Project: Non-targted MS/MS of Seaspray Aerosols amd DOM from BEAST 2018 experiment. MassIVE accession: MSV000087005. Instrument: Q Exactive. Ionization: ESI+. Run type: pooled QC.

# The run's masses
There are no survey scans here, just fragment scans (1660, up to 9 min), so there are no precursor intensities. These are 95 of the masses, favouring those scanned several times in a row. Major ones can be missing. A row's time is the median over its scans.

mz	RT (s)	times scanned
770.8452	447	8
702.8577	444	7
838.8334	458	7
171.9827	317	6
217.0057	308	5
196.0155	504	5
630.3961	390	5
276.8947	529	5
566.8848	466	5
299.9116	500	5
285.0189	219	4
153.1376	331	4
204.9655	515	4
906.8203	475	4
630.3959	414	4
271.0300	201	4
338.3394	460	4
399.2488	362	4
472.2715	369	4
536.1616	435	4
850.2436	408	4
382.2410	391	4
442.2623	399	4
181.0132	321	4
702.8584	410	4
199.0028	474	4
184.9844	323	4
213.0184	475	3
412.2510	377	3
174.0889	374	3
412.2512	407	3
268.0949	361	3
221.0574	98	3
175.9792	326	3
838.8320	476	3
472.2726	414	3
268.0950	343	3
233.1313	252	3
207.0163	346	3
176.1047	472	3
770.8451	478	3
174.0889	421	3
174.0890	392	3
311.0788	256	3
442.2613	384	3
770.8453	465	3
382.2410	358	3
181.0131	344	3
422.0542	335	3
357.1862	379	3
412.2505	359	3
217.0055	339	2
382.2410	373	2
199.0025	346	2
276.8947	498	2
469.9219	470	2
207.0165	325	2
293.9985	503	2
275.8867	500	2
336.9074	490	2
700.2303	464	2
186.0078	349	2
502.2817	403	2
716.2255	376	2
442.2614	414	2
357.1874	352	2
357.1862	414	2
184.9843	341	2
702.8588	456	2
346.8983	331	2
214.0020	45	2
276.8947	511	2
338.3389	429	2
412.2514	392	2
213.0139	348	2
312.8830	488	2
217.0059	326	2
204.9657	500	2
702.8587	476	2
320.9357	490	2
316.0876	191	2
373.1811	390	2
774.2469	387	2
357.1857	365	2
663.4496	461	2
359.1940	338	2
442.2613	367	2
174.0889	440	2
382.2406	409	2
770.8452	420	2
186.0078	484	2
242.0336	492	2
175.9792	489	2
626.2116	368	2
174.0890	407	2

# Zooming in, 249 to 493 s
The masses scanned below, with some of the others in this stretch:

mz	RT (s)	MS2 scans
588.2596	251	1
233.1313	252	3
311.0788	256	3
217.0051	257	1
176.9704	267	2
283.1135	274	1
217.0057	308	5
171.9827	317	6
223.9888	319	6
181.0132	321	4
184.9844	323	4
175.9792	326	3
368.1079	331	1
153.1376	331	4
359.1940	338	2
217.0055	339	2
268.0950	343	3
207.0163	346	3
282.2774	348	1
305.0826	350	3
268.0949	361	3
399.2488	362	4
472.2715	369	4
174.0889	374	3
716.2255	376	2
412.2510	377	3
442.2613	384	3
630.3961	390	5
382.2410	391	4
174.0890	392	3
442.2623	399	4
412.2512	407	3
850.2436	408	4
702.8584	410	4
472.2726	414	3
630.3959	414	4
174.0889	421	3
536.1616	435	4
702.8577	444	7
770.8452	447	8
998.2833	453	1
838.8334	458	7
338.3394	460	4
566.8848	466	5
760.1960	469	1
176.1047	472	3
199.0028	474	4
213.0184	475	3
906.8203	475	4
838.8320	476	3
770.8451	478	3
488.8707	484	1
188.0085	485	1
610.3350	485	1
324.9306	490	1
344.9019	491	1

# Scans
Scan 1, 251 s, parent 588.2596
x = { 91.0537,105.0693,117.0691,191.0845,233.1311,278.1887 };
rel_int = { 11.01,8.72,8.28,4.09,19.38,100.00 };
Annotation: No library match. Candidate ion formulas, none certain: C31H42NO8S+ 0.23; C27H42NO13+ 0.11.

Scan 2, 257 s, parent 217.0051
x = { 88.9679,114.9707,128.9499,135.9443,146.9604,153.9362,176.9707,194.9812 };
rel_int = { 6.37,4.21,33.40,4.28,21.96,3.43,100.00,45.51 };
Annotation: Likely inorganic or metal-containing ion.

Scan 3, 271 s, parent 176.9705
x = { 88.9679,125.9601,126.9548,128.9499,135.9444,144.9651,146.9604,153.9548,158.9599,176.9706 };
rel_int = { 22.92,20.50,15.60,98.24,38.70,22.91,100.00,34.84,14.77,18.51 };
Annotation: Likely inorganic or metal-containing ion.

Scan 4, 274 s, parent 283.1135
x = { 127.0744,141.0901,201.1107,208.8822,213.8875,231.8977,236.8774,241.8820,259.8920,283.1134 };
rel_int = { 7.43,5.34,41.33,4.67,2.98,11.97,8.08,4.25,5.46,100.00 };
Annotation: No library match. No confident formula.

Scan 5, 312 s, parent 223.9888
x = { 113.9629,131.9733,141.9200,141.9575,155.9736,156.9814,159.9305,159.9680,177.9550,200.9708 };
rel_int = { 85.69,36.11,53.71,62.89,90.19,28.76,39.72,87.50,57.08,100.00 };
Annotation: Likely inorganic or metal-containing ion.

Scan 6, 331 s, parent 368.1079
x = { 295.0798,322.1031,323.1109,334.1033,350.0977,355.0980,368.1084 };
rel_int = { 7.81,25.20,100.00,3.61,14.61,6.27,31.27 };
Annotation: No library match. Candidate ion formulas, none certain: C18H19NNaO6+ 0.76; C18H17F3NO4+ 0.09. The first would be C18H19NO6 as [M+Na]+. Mass differences fit H2O to 350.0977, CH2O2 to 322.1031.

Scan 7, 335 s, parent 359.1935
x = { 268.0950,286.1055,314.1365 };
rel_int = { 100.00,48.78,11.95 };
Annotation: Peaks explained: 314.1365 C18H20NO4+, 286.1055 C16H16NO4+. Ion formula probably C20H27N2O4+. Some main peaks are unassigned, so the spectrum may be mixed.

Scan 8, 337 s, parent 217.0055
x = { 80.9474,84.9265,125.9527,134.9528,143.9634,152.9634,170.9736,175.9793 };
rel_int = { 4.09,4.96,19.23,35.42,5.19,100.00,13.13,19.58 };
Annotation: Likely inorganic or metal-containing ion.

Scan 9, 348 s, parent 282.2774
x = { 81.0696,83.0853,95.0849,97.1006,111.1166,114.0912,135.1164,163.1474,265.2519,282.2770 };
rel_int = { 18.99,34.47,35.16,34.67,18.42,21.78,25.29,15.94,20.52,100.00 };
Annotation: A weak lead: FA 18:1 amide, C18H35NO, [M+H]+.

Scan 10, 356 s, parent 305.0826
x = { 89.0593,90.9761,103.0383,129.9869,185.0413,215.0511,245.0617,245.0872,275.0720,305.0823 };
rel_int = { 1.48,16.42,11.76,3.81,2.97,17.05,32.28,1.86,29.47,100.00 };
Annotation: Peaks explained: 275.0720 C9H16NaO8+, 245.0617 C8H14NaO7+. Ion formula probably C10H18NaO9+.

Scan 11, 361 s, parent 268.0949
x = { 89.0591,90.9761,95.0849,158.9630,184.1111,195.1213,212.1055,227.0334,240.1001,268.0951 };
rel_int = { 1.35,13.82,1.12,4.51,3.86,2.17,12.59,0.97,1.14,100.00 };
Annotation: Peaks explained: 240.1001 C15H14NO2+, 212.1055 C14H14NO+, 184.1111 C13H14N+. Ion formula probably C16H14NO3+.

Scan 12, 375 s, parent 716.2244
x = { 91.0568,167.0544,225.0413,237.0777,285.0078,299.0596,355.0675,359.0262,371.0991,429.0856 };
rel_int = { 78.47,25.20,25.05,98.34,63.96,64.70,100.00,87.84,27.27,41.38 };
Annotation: Likely siloxane background ion.

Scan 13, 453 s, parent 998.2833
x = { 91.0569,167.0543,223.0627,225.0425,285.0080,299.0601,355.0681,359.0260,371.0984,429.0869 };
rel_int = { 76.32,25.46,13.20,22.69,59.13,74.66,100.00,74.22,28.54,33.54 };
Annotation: Likely siloxane background ion.

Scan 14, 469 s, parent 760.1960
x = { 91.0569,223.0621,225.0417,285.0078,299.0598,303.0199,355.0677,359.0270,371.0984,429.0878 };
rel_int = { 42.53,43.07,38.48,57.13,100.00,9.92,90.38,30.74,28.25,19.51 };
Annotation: Likely siloxane background ion.

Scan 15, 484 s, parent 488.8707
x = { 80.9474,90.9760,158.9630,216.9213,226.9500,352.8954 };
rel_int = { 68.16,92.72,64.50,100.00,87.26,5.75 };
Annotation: Likely inorganic or metal-containing ion.

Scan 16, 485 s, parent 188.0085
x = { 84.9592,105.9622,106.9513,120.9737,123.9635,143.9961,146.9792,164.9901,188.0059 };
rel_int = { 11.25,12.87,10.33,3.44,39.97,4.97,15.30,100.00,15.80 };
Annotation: Likely inorganic or metal-containing ion.

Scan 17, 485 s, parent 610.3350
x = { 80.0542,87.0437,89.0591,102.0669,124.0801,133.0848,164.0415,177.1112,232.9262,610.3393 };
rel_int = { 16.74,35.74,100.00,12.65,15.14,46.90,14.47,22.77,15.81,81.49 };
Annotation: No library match. No confident formula.

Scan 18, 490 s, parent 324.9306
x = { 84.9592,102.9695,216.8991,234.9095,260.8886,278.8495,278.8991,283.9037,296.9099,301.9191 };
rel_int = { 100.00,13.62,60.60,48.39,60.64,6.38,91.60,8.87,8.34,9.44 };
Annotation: Likely inorganic or metal-containing ion.

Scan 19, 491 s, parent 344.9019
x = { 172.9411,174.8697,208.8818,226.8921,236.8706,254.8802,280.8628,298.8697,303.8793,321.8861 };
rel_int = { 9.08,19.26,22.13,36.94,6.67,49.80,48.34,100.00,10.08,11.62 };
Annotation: Likely inorganic or metal-containing ion.

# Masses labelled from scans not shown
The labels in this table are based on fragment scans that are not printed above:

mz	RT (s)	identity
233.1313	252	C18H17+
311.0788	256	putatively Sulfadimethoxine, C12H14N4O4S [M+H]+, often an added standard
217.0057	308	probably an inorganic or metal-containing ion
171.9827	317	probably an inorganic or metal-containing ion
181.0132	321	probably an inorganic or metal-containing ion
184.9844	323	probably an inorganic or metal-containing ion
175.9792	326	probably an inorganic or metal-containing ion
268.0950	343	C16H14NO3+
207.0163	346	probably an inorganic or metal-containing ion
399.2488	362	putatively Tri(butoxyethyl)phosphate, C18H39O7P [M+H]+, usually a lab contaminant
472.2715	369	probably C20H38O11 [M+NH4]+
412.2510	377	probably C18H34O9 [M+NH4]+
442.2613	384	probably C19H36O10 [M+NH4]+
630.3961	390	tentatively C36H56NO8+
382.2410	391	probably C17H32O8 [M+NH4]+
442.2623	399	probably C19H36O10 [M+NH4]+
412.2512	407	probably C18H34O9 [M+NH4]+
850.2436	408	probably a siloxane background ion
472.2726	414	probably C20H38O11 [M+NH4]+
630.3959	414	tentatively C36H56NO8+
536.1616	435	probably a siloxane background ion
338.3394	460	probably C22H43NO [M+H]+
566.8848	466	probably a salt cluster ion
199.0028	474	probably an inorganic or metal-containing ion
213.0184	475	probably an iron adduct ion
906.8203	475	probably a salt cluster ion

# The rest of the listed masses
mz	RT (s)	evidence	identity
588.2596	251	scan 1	unassigned
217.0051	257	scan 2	probably an inorganic or metal-containing ion
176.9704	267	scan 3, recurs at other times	probably an inorganic or metal-containing ion (perhaps background, or a peak's tail)
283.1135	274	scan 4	unassigned
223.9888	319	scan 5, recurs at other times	probably an inorganic or metal-containing ion (perhaps background, or a peak's tail)
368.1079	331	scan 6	unassigned
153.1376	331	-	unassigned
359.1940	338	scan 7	tentatively C20H27N2O4+ (the spectrum may be mixed)
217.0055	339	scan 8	probably an inorganic or metal-containing ion
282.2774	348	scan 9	tentatively FA 18:1 amide, C18H35NO [M+H]+, usually a lab contaminant
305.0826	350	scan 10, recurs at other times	tentatively C10H18NaO9+ (perhaps background, or a peak's tail)
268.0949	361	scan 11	tentatively C16H14NO3+
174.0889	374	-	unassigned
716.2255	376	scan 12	probably a siloxane background ion
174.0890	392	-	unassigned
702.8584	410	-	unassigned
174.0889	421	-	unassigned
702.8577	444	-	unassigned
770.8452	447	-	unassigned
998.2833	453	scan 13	probably a siloxane background ion
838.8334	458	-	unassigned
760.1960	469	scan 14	probably a siloxane background ion
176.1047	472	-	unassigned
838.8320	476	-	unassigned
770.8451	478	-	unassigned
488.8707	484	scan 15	probably an inorganic or metal-containing ion
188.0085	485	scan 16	probably an inorganic or metal-containing ion
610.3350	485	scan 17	unassigned
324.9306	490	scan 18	probably an inorganic or metal-containing ion
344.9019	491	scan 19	probably an inorganic or metal-containing ion